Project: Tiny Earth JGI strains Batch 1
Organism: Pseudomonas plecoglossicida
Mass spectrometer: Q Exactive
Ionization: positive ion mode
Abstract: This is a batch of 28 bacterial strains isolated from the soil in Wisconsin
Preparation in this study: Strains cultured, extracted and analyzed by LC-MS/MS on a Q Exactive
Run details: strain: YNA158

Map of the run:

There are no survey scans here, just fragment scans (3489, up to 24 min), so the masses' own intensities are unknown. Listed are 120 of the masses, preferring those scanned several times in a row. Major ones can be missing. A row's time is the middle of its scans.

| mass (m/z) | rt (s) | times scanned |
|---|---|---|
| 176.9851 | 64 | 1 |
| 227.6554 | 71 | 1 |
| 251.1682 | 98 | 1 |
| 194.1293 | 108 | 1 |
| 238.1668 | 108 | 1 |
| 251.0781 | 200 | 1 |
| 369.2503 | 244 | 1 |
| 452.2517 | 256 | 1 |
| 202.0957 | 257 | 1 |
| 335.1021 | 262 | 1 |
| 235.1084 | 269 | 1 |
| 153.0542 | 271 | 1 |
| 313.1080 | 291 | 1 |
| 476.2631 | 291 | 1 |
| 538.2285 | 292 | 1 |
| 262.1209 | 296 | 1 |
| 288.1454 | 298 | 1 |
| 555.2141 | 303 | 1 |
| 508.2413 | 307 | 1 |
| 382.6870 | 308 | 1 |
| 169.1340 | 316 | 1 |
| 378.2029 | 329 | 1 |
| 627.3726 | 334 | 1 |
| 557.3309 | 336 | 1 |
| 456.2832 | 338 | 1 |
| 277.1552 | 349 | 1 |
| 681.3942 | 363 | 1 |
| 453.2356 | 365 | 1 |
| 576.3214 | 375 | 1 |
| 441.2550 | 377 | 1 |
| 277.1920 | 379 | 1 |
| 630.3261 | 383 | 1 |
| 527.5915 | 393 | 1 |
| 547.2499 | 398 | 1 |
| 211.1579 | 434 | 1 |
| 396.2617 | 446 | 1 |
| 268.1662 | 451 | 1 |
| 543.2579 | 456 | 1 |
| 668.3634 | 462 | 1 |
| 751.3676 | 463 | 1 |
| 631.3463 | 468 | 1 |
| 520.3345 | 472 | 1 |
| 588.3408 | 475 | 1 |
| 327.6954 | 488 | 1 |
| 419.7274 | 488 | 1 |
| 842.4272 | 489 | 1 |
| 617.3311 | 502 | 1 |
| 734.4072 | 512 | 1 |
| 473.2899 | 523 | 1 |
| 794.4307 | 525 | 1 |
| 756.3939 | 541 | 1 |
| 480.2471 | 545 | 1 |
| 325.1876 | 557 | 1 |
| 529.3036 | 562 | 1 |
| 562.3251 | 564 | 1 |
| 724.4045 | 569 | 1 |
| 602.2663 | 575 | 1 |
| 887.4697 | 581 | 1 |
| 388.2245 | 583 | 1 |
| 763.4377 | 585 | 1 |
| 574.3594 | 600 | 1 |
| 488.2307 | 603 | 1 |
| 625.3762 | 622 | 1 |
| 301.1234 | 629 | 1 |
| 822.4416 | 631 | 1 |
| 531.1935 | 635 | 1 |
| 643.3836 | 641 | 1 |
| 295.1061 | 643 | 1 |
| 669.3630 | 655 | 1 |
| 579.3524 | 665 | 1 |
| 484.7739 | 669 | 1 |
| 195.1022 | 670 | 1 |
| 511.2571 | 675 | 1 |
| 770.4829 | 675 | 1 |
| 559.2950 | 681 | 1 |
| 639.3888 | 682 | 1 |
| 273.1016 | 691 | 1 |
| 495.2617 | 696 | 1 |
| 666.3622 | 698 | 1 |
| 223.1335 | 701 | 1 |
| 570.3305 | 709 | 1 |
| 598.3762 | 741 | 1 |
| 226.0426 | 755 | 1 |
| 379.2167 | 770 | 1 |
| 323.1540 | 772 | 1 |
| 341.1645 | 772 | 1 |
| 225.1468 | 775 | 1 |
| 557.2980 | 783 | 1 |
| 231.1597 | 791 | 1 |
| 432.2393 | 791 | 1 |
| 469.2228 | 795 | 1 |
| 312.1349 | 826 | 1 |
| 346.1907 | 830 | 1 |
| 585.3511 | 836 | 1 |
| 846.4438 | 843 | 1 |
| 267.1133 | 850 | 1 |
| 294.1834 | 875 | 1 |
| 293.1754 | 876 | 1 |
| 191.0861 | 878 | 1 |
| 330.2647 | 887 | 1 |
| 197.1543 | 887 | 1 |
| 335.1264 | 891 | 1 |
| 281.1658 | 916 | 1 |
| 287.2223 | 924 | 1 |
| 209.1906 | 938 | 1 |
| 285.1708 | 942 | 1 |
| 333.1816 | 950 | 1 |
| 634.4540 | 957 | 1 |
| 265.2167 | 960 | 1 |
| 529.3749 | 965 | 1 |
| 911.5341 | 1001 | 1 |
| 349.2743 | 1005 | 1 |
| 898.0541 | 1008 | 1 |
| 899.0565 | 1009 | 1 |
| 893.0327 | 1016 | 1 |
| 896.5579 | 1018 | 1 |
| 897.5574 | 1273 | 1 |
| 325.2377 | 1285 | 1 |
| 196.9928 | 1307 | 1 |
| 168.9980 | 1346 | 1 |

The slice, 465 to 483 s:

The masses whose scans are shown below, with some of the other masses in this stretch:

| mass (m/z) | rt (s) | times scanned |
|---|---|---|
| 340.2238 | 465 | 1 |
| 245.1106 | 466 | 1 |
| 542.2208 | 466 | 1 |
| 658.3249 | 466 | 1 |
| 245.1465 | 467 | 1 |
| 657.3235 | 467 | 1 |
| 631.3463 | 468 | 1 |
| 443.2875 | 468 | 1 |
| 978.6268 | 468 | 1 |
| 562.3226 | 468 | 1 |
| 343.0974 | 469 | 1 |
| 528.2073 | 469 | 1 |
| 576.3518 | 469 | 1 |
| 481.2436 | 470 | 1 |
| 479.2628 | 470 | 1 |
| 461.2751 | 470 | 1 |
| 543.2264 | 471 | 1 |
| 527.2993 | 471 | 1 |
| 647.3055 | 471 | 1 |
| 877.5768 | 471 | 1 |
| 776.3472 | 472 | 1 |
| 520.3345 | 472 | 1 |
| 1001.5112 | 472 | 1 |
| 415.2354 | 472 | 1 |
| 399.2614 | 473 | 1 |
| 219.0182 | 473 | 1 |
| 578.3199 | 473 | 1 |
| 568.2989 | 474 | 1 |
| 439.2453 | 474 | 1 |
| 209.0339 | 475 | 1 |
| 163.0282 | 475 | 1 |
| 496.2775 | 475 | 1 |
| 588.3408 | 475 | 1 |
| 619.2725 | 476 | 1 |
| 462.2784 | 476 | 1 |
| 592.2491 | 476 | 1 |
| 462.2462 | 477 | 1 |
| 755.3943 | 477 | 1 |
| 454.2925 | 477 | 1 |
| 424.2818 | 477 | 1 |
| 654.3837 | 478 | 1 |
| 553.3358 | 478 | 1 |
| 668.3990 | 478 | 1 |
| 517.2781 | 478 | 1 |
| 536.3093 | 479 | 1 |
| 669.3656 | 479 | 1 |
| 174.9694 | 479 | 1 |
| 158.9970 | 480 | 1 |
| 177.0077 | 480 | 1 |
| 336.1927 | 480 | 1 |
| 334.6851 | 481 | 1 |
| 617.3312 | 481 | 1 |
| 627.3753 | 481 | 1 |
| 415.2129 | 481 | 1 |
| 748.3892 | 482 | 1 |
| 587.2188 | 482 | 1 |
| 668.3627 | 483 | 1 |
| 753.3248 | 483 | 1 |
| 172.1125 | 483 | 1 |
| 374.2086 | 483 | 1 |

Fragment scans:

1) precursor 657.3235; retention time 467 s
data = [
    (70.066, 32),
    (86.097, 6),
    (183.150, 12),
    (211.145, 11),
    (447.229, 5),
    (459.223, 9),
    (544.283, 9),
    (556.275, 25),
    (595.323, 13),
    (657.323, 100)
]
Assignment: Ion C30H46N6NaO9+, likely [M+Na]+ of C30H46N6O9; structure open. This scan alone may not settle the call.
Peak assignments:
- 657.323 C30H46N6NaO9+ (precursor)
- 595.323 C29H44N6NaO6+ loss of CH2O3
- 556.275 C26H39N5NaO7+ loss of C4H7NO2
- 447.229 C27H31N2O4+
- 211.145 C11H19N2O2+
- 183.150 C10H19N2O+
- 86.097 C5H12N+
- 70.066 C4H8N+

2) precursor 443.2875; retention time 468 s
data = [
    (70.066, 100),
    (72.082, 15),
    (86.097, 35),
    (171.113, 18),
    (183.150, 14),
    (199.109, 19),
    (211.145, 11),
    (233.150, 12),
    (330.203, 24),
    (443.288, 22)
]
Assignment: Ion C21H39N4O6+, likely [M+H]+ of C21H38N4O6; structure open.
Peak assignments:
- 443.288 C21H39N4O6+ (precursor)
- 330.203 C15H28N3O5+ loss of C6H11NO
- 233.150 C10H21N2O4+
- 211.145 C11H19N2O2+
- 199.109 C9H15N2O3+
- 183.150 C10H19N2O+
- 171.113 C8H15N2O2+
- 86.097 C5H12N+
- 72.082 C4H10N+
- 70.066 C4H8N+

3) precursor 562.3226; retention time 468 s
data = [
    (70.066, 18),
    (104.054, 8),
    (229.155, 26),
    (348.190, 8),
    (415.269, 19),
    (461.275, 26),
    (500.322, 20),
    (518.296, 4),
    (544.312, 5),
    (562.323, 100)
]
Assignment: [M+Na]+ of C26H45N5O7; a weak lead is CCC(C)C(N)C(=O)N1CCCC1C(=O)N1CCCC1C(=O)NC(CC(C)C)C(=O)NC(C(=O)O)C(C)O or something close to it.
Candidates for C26H45N5O7 [M+Na]+, with the chance of each:
- CCC(C)C(N)C(=O)N1CCCC1C(=O)N1CCCC1C(=O)NC(CC(C)C)C(=O)NC(C(=O)O)C(C)O (26%)
- CCC(C)C(N)C(=O)N1CCCC1C(=O)N1CCCC1C(=O)NC(C(=O)NC(C(=O)O)C(C)O)C(C)CC (in silico) (5%)
- CC(C)CC(N)C(=O)N1CCCC1C(=O)N1CCCC1C(=O)NC(CC(C)C)C(=O)NC(C(=O)O)C(C)O (in silico) (3%)
- CCC(C)C(NC(=O)C1CCCN1C(=O)C1CCCN1C(=O)C(N)CC(C)C)C(=O)NC(C(=O)O)C(C)O (in silico) (3%)
- none of these (63%)
Peak assignments:
- 562.323 C26H45N5NaO7+ (precursor)
- 544.312 C26H43N5NaO6+ loss of H2O
- 518.296 C24H41N5NaO6+ loss of C2H4O
- 500.322 C25H43N5NaO4+ loss of CH2O3
- 461.275 C22H38N4NaO5+ loss of C4H7NO2
- 229.155 C11H21N2O3+
- 70.066 C4H8N+

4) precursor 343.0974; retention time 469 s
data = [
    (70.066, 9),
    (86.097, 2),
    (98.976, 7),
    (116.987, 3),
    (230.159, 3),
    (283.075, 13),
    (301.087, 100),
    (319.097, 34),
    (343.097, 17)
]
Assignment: Neutral losses: C2H2O to 301.087, C2H4O2 to 283.075.

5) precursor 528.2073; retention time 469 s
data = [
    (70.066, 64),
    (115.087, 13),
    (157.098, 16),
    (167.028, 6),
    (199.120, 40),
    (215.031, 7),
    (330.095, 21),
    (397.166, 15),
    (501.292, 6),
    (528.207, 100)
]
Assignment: [M+H]+ of C21H33N7O5S2; a weak lead is Pseudotetratide A, CSCCC(NC(=O)c1csc(C2CCCN2C(=O)C(CCCNC(=N)N)NC(C)=O)n1)C(=O)O or something close to it.
Candidates for C21H33N7O5S2 [M+H]+, with the chance of each:
- Pseudotetratide A, CSCCC(NC(=O)c1csc(C2CCCN2C(=O)C(CCCNC(=N)N)NC(C)=O)n1)C(=O)O (42%)
- none of these (58%)
Peak assignments:
- 528.207 C21H34N7O5S2+ (precursor)
- 397.166 C16H25N6O4S+ loss of C5H9NOS
- 330.095 C13H20N3O3S2+ loss of C8H14N4O2
- 199.120 C8H15N4O2+
- 167.028 C7H7N2OS+
- 157.098 C7H13N2O2+
- 115.087 C5H11N2O+
- 70.066 C4H8N+

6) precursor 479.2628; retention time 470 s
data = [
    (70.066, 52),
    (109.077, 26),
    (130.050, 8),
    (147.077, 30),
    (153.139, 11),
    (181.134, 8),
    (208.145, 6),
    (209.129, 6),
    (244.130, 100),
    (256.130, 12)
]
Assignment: Fragments with one fitting formula: 153.139 C9H17N2+, 147.077 C5H11N2O3+, 130.050 C5H8NO3+, 109.077 C6H9N2+.

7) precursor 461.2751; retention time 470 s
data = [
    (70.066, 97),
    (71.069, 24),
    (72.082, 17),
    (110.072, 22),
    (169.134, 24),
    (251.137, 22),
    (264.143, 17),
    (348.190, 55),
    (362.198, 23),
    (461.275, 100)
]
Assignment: Ion C22H38N4NaO5+, likely [M+Na]+ of C22H38N4O5; structure open. Class: Polypeptides. This ion alone may not settle the call.
Peak assignments:
- 461.275 C22H38N4NaO5+ (precursor)
- 362.198 C20H28NO5+
- 348.190 C16H27N3NaO4+ loss of C6H11NO
- 251.137 C11H20N2NaO3+
- 169.134 C9H17N2O+
- 110.072 C5H8N3+
- 72.082 C4H10N+
- 70.066 C4H8N+

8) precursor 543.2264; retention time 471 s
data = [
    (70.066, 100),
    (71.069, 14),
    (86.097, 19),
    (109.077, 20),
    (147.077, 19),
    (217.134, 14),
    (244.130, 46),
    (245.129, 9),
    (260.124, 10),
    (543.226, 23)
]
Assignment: Fragments with one fitting formula: 147.077 C5H11N2O3+, 109.077 C6H9N2+, 86.097 C5H12N+.

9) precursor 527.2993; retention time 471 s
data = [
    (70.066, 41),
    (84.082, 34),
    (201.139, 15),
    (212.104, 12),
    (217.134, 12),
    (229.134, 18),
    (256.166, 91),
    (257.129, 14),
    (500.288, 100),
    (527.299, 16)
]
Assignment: Neutral losses: HCN to 500.288. Fragments with one fitting formula: 84.082 C5H10N+.

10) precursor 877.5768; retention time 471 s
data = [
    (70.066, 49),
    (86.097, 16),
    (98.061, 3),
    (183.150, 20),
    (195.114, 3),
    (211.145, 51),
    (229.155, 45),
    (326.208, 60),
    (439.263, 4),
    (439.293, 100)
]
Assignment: Comes out with scan 7, and together they fit one molecule, C22H38N4O5, as [M+Na]+ there and [2M+H]+ here. That would make the ion C44H77N8O10+.
Peak assignments:
- 326.208 C16H28N3O4+
- 229.155 C11H21N2O3+
- 211.145 C11H19N2O2+
- 183.150 C10H19N2O+
- 86.097 C5H12N+
- 70.066 C4H8N+

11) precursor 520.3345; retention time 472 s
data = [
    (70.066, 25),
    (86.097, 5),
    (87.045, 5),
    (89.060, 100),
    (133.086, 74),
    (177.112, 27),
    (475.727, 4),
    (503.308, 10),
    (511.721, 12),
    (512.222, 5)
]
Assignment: Composition C22H50NO12+; not identified further.
Peak assignments:
- 503.308 C22H47O12+ loss of NH3
- 177.112 C8H17O4+
- 133.086 C6H13O3+
- 89.060 C4H9O2+
- 87.045 C4H7O2+

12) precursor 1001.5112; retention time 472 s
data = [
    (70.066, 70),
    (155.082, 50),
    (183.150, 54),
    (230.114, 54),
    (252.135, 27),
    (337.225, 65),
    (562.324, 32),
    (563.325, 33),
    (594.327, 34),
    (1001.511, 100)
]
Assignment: [M+H]+ of C50H68N10O12; a weak lead is CCC(C)C(NC(=O)C1CCCN1C(=O)CNC(=O)C1CCCN1C(=O)C(Cc1ccccc1)NC(=O)C1CCCN1C(=O)C(N)Cc1ccc(O)cc1)C(=O)N1CCCC1C(=O)NC(CC(N)=O)C(=O)O or something close to it.
Peak assignments:
- 1001.511 C50H69N10O12+ (precursor)
- 337.225 C17H29N4O3+
- 252.135 C12H18N3O3+
- 230.114 C9H16N3O4+
- 183.150 C10H19N2O+
- 155.082 C7H11N2O2+
- 70.066 C4H8N+

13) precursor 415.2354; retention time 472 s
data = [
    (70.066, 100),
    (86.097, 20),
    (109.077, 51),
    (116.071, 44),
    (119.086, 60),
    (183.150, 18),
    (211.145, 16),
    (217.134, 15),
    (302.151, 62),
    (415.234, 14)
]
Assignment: Ion C22H31N4O4+, likely [M+H]+ of C22H30N4O4; structure open.
Candidates for C22H30N4O4 [M+H]+, with the chance of each:
- CC(C)CC(N)C(=O)N1CCCC1C(=O)NC(Cc1c[nH]c2ccccc12)C(=O)O (17%)
- CCC(C)C(N)C(=O)N1CCCC1C(=O)NC(Cc1c[nH]c2ccccc12)C(=O)O (6%)
- none of these (77%)
Peak assignments:
- 415.234 C22H31N4O4+ (precursor)
- 302.151 C16H20N3O3+ loss of C6H11NO
- 217.134 C13H17N2O+ loss of C9H14N2O3
- 211.145 C11H19N2O2+
- 183.150 C10H19N2O+
- 119.086 C9H11+
- 116.071 C5H10NO2+
- 109.077 C6H9N2+
- 86.097 C5H12N+
- 70.066 C4H8N+

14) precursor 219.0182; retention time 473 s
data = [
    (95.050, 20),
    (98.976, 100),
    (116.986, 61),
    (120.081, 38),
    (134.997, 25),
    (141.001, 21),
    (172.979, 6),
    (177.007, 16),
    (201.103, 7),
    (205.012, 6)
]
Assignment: Neutral losses: C2H2O to 177.007.

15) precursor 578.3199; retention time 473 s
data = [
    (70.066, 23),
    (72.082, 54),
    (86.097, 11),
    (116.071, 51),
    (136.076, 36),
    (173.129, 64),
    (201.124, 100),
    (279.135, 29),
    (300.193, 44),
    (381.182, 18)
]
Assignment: Ion C28H44N5O8+, likely [M+H]+ of C28H43N5O8; structure open.
Candidates for C28H43N5O8 [M+H]+, with the chance of each:
- CC(C)CC(NC(=O)C(N)CO)C(=O)NC(C(=O)NC(Cc1ccc(O)cc1)C(=O)N1CCCC1C(=O)O)C(C)C (in silico) (10%)
- none of these (90%)
Peak assignments:
- 300.193 C14H26N3O4+
- 279.135 C14H19N2O4+
- 201.124 C9H17N2O3+
- 173.129 C8H17N2O2+
- 136.076 C8H10NO+
- 116.071 C5H10NO2+
- 86.097 C5H12N+
- 72.082 C4H10N+
- 70.066 C4H8N+

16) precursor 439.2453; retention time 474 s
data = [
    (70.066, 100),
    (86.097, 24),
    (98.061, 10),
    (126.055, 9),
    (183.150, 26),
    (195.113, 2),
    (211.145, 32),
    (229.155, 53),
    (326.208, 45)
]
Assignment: Fragments with one fitting formula: 126.055 C6H8NO2+, 98.061 C5H8NO+, 86.097 C5H12N+.

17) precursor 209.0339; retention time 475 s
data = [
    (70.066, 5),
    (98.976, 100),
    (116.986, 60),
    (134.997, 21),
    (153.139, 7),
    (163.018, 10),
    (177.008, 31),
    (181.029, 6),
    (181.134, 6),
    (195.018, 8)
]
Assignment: Reads as calcium adduct ion (CaC5H13O6+).

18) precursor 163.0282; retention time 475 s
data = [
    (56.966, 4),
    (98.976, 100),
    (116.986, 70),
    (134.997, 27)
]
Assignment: Reads as inorganic or metal-containing ion.

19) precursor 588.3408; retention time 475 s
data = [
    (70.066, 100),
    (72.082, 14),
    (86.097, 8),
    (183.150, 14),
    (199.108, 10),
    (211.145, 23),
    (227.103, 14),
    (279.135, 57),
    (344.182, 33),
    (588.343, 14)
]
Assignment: Ion C30H46N5O7+, likely [M+H]+ of C30H45N5O7; structure open.
Candidates for C30H45N5O7 [M+H]+, with the chance of each:
- CC(C)CC(N)C(=O)N1CCCC1C(=O)NC(C(=O)N1CCCC1C(=O)NC(Cc1ccc(O)cc1)C(=O)O)C(C)C (in silico) (8%)
- CCC(C)C(NC(=O)C1CCCN1)C(=O)NC(C(=O)N1CCCC1C(=O)NC(Cc1ccc(O)cc1)C(=O)O)C(C)C (in silico) (6%)
- CCC(C)C(N)C(=O)N1CCCC1C(=O)NC(C(=O)N1CCCC1C(=O)NC(Cc1ccc(O)cc1)C(=O)O)C(C)C (in silico) (4%)
- none of these (82%)
Peak assignments:
- 588.343 C30H46N5O7+ (precursor)
- 344.182 C15H26N3O6+
- 279.135 C14H19N2O4+
- 227.103 C10H15N2O4+
- 211.145 C11H19N2O2+
- 199.108 C9H15N2O3+
- 183.150 C10H19N2O+
- 86.097 C5H12N+
- 72.082 C4H10N+
- 70.066 C4H8N+

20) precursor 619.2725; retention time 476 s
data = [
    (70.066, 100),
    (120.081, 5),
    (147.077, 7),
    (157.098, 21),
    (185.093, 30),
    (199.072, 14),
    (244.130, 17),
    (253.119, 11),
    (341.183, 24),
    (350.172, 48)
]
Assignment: Fragments with one fitting formula: 157.098 C7H13N2O2+, 147.077 C5H11N2O3+, 120.081 C8H10N+.

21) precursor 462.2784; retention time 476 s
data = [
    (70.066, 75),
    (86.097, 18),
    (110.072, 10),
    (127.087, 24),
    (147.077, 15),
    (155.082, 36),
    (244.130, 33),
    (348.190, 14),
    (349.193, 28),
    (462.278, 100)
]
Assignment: Fragments with one fitting formula: 155.082 C7H11N2O2+, 147.077 C5H11N2O3+, 127.087 C6H11N2O+, 110.072 C5H8N3+, 86.097 C5H12N+.

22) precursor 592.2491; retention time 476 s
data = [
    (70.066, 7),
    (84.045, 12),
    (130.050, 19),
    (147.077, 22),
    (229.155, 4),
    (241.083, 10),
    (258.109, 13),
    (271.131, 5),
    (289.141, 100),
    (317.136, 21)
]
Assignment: Fragments with one fitting formula: 147.077 C5H11N2O3+, 130.050 C5H8NO3+, 84.045 C4H6NO+.

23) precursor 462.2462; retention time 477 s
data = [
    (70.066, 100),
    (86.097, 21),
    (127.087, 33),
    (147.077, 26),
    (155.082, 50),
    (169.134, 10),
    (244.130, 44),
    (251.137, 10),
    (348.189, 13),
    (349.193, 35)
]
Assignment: Best ion formula, uncertain: C20H36N3O9+. This spectrum alone may not be enough to confirm it.
Peak assignments:
- 244.130 C10H18N3O4+
- 169.134 C9H17N2O+
- 155.082 C7H11N2O2+
- 147.077 C5H11N2O3+
- 127.087 C6H11N2O+
- 86.097 C5H12N+
- 70.066 C4H8N+

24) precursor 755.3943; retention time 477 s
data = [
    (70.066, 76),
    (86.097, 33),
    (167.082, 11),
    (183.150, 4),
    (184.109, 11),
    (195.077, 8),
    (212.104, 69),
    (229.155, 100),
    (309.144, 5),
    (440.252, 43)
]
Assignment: Ion C33H55N8O12+, likely [M+H]+ of C33H54N8O12; structure open.
Peak assignments:
- 309.144 C11H17N8O3+
- 229.155 C11H21N2O3+
- 212.104 C9H14N3O3+
- 195.077 C9H11N2O3+
- 184.109 C8H14N3O2+
- 183.150 C10H19N2O+
- 167.082 C8H11N2O2+
- 86.097 C5H12N+
- 70.066 C4H8N+

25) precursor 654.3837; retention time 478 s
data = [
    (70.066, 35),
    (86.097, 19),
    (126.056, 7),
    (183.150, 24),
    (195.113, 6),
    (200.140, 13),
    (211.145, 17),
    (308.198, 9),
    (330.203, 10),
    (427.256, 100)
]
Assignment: [M+H]+ of C30H51N7O9; a weak lead is CCC(C)C(NC(=O)C(N)CC(N)=O)C(=O)N1CCCC1C(=O)N1CCCC1C(=O)NC(CC(C)C)C(=O)NC(C(=O)O)C(C)O or something close to it.
Peak assignments:
- 427.256 C20H35N4O6+
- 330.203 C15H28N3O5+
- 308.198 C16H26N3O3+
- 211.145 C11H19N2O2+
- 200.140 C9H18N3O2+
- 195.113 C10H15N2O2+
- 183.150 C10H19N2O+
- 126.056 C6H8NO2+
- 86.097 C5H12N+
- 70.066 C4H8N+

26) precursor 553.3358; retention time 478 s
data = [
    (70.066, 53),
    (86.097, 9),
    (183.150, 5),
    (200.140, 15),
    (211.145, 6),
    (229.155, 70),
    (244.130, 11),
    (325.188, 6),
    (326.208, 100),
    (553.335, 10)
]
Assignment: [M+H]+ of C26H44N6O7; a weak lead is CCC(C)C(NC(=O)C(N)CC(N)=O)C(=O)N1CCCC1C(=O)N1CCCC1C(=O)NC(CC(C)C)C(=O)O or something close to it.
Candidates for C26H44N6O7 [M+H]+, with the chance of each:
- CCC(C)C(NC(=O)C(N)CC(N)=O)C(=O)N1CCCC1C(=O)N1CCCC1C(=O)NC(CC(C)C)C(=O)O (14%)
- none of these (86%)
Peak assignments:
- 553.335 C26H45N6O7+ (precursor)
- 326.208 C16H28N3O4+
- 325.188 C15H25N4O4+
- 244.130 C10H18N3O4+
- 229.155 C11H21N2O3+
- 211.145 C11H19N2O2+
- 200.140 C9H18N3O2+
- 183.150 C10H19N2O+
- 86.097 C5H12N+
- 70.066 C4H8N+

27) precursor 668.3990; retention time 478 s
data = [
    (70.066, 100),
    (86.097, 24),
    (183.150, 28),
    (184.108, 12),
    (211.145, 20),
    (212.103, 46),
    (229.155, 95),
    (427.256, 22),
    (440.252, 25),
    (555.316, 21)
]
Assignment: [M+H]+ of C31H53N7O9; a weak lead is CCC(C)C(N)C(=O)N1CCCC1C(=O)N1CCCC1C(=O)NC(CC(C)C)C(=O)NC(C(=O)NC(CCC(N)=O)C(=O)O)C(C)O or something close to it.
Peak assignments:
- 555.316 C25H43N6O8+ loss of C6H11NO
- 440.252 C20H34N5O6+
- 427.256 C20H35N4O6+
- 229.155 C11H21N2O3+
- 212.103 C9H14N3O3+
- 211.145 C11H19N2O2+
- 184.108 C8H14N3O2+
- 183.150 C10H19N2O+
- 86.097 C5H12N+
- 70.066 C4H8N+

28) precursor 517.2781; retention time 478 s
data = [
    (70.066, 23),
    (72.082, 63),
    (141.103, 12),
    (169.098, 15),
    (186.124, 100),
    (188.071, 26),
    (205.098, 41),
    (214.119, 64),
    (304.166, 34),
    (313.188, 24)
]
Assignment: Ion C25H37N6O6+, likely [M+H]+ of C25H36N6O6; structure open.
Candidates for C25H36N6O6 [M+H]+, with the chance of each:
- CC(C)C(NC(=O)C(N)CC(N)=O)C(=O)NC(C(=O)NC(Cc1c[nH]c2ccccc12)C(=O)O)C(C)C (in silico) (21%)
- CC(C)C(N)C(=O)NC(CC(N)=O)C(=O)NC(C(=O)NC(Cc1c[nH]c2ccccc12)C(=O)O)C(C)C (in silico) (3%)
- none of these (76%)
Peak assignments:
- 313.188 C14H25N4O4+
- 304.166 C16H22N3O3+
- 214.119 C9H16N3O3+
- 205.098 C11H13N2O2+
- 188.071 C11H10NO2+
- 186.124 C8H16N3O2+
- 169.098 C8H13N2O2+
- 141.103 C7H13N2O+
- 72.082 C4H10N+
- 70.066 C4H8N+

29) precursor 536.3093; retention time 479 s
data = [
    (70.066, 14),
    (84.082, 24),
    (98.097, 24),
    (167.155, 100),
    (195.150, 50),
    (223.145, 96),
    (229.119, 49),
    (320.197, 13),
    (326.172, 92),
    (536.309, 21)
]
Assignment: Best ion formula, uncertain: C26H42N5O7+.
Peak assignments:
- 536.309 C26H42N5O7+ (precursor)
- 326.172 C15H24N3O5+
- 320.197 C17H26N3O3+
- 229.119 C10H17N2O4+
- 223.145 C12H19N2O2+
- 195.150 C11H19N2O+
- 167.155 C10H19N2+
- 98.097 C6H12N+
- 84.082 C5H10N+
- 70.066 C4H8N+

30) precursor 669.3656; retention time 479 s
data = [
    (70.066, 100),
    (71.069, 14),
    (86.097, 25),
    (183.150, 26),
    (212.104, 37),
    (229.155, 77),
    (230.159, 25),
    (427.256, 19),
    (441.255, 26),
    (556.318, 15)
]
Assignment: Fragments with one fitting formula: 86.097 C5H12N+.

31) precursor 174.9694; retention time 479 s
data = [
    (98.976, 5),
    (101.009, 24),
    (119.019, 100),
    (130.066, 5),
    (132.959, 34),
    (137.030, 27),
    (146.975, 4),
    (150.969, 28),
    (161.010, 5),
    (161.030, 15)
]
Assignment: Reads as iron adduct ion (FeC4H7O4+).

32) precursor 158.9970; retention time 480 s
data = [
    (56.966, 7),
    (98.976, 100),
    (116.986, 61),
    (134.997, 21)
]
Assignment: Reads as inorganic or metal-containing ion.

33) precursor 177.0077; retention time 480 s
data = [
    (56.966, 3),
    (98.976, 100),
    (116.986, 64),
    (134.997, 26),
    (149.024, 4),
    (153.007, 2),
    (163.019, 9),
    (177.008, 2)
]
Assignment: Reads as calcium adduct ion (CaC4H9O5+).

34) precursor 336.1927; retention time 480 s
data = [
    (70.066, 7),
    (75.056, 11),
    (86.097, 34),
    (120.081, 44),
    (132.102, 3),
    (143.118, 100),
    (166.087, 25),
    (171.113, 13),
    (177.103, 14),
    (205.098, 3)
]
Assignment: [M+H]+ of C17H25N3O4; a weak lead is Gly-Leu-Phe, CC(C)CC(NC(=O)CN)C(=O)NC(Cc1ccccc1)C(=O)O or something close to it.
Candidates for C17H25N3O4 [M+H]+, with the chance of each:
- Gly-Leu-Phe, CC(C)CC(NC(=O)CN)C(=O)NC(Cc1ccccc1)C(=O)O (29%)
- Gly-Phe-Leu, CC(C)CC(NC(=O)C(Cc1ccccc1)NC(=O)CN)C(=O)O (5%)
- Gly-Phe-Ile, CCC(C)C(NC(=O)C(Cc1ccccc1)NC(=O)CN)C(=O)O (5%)
- Gly-Ile-Phe, CCC(C)C(NC(=O)CN)C(=O)NC(Cc1ccccc1)C(=O)O (5%)
- none of these (56%)
Peak assignments:
- 177.103 C10H13N2O+ loss of C7H13NO3
- 171.113 C8H15N2O2+ loss of C9H11NO2
- 166.087 C9H12NO2+ loss of C8H14N2O2
- 143.118 C7H15N2O+ loss of C10H11NO3
- 120.081 C8H10N+
- 86.097 C5H12N+
- 75.056 C2H7N2O+
- 70.066 C4H8N+

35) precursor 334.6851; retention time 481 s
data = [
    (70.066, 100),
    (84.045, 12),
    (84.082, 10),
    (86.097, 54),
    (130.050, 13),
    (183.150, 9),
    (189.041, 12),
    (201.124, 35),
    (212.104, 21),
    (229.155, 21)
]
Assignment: Fragments with one fitting formula: 130.050 C5H8NO3+, 86.097 C5H12N+, 84.082 C5H10N+, 84.045 C4H6NO+.

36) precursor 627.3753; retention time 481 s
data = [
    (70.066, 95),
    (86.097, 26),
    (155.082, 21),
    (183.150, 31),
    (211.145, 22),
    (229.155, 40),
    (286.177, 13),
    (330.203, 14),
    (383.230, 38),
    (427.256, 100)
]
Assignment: Fragments with one fitting formula: 155.082 C7H11N2O2+, 86.097 C5H12N+.

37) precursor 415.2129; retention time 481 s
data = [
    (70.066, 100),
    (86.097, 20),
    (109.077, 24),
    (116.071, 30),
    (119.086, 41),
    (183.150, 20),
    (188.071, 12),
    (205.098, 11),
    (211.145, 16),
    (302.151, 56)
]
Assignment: Fragments with one fitting formula: 119.086 C9H11+, 116.071 C5H10NO2+, 109.077 C6H9N2+, 86.097 C5H12N+.

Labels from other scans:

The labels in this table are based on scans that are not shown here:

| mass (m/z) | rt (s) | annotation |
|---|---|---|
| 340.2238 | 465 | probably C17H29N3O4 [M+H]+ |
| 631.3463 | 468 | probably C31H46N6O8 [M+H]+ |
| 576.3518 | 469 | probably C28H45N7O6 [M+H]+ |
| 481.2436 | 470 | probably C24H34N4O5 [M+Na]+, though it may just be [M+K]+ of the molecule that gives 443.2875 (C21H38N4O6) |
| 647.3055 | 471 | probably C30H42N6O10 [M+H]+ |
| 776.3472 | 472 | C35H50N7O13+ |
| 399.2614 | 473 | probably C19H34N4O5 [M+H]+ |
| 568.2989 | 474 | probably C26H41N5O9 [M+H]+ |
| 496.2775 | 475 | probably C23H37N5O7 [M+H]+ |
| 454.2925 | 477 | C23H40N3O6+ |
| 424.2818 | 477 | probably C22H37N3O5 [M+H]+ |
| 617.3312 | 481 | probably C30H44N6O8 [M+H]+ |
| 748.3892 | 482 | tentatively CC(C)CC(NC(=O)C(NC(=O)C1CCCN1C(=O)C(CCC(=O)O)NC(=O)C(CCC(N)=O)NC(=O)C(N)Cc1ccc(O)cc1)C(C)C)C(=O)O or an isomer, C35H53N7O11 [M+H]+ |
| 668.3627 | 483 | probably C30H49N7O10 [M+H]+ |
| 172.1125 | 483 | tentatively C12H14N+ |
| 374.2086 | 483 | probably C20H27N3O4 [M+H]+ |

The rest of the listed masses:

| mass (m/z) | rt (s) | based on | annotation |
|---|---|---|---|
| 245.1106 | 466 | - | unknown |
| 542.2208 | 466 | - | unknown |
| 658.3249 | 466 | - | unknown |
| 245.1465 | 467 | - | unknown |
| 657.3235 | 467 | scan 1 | probably C30H46N6O9 [M+Na]+ |
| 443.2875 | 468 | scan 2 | probably C21H38N4O6 [M+H]+ |
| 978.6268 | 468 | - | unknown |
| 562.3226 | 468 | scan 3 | tentatively CCC(C)C(N)C(=O)N1CCCC1C(=O)N1CCCC1C(=O)NC(CC(C)C)C(=O)NC(C(=O)O)C(C)O or an isomer, C26H45N5O7 [M+Na]+ |
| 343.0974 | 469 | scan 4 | unknown |
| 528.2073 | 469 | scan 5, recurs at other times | tentatively Pseudotetratide A or an isomer, C21H33N7O5S2 [M+H]+ (perhaps background, or a peak's tail) |
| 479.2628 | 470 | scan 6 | unknown |
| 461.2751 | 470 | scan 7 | probably C22H38N4O5 [M+Na]+ |
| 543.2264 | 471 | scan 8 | unknown |
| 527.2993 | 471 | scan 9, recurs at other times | unknown (perhaps background, or a peak's tail) |
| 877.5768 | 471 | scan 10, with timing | probably [2M+H]+ of the molecule that gives 461.2751 (C22H38N4O5) |
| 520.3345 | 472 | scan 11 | C22H50NO12+ |
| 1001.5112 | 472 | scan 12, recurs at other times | tentatively CCC(C)C(NC(=O)C1CCCN1C(=O)CNC(=O)C1CCCN1C(=O)C(Cc1ccccc1)NC(=O)C1CCCN1C(=O)C(N)Cc1ccc(O)cc1)C(=O)N1CCCC1C(=O)NC(CC(N)=O)C(=O)O or an isomer, C50H68N10O12 [M+H]+ (perhaps background, or a peak's tail) |
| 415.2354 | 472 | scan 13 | probably C22H30N4O4 [M+H]+ |
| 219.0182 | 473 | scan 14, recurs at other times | unknown (perhaps background, or a peak's tail) |
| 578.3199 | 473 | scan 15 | probably C28H43N5O8 [M+H]+ |
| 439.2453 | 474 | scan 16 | unknown |
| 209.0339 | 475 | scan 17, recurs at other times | probably a calcium adduct ion (perhaps background, or a peak's tail) |
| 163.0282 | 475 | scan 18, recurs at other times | probably an inorganic or metal-containing ion (perhaps background, or a peak's tail) |
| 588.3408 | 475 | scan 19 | probably C30H45N5O7 [M+H]+ |
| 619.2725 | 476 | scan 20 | unknown |
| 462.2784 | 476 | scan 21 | unknown |
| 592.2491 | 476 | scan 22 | unknown |
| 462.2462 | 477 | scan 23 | tentatively C20H36N3O9+ |
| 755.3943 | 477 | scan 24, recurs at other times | probably C33H54N8O12 [M+H]+ (perhaps background, or a peak's tail) |
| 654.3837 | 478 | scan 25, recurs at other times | tentatively CCC(C)C(NC(=O)C(N)CC(N)=O)C(=O)N1CCCC1C(=O)N1CCCC1C(=O)NC(CC(C)C)C(=O)NC(C(=O)O)C(C)O or an isomer, C30H51N7O9 [M+H]+ (perhaps background, or a peak's tail) |
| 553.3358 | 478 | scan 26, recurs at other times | tentatively CCC(C)C(NC(=O)C(N)CC(N)=O)C(=O)N1CCCC1C(=O)N1CCCC1C(=O)NC(CC(C)C)C(=O)O or an isomer, C26H44N6O7 [M+H]+ (perhaps background, or a peak's tail) |
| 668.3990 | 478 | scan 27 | tentatively CCC(C)C(N)C(=O)N1CCCC1C(=O)N1CCCC1C(=O)NC(CC(C)C)C(=O)NC(C(=O)NC(CCC(N)=O)C(=O)O)C(C)O or an isomer, C31H53N7O9 [M+H]+ |
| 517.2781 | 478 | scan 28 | probably C25H36N6O6 [M+H]+ |
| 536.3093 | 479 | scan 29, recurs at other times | tentatively C26H42N5O7+ (perhaps background, or a peak's tail) |
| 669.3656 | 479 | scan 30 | unknown |
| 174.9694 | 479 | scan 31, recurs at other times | probably an iron adduct ion (perhaps background, or a peak's tail) |
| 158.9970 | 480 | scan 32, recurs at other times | probably an inorganic or metal-containing ion (perhaps background, or a peak's tail) |
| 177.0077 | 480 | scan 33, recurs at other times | probably a calcium adduct ion (perhaps background, or a peak's tail) |
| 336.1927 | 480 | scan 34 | tentatively Gly-Leu-Phe or an isomer, C17H25N3O4 [M+H]+ |
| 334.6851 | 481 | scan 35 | unknown |
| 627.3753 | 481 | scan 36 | unknown |
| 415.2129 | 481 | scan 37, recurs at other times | unknown (perhaps background, or a peak's tail) |
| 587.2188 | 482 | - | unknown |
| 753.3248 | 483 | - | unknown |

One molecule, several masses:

- At 470 s, 2 masses probably come from one molecule, C22H38N4O5: 461.2751 [M+Na]+ and 877.5768 [2M+H]+.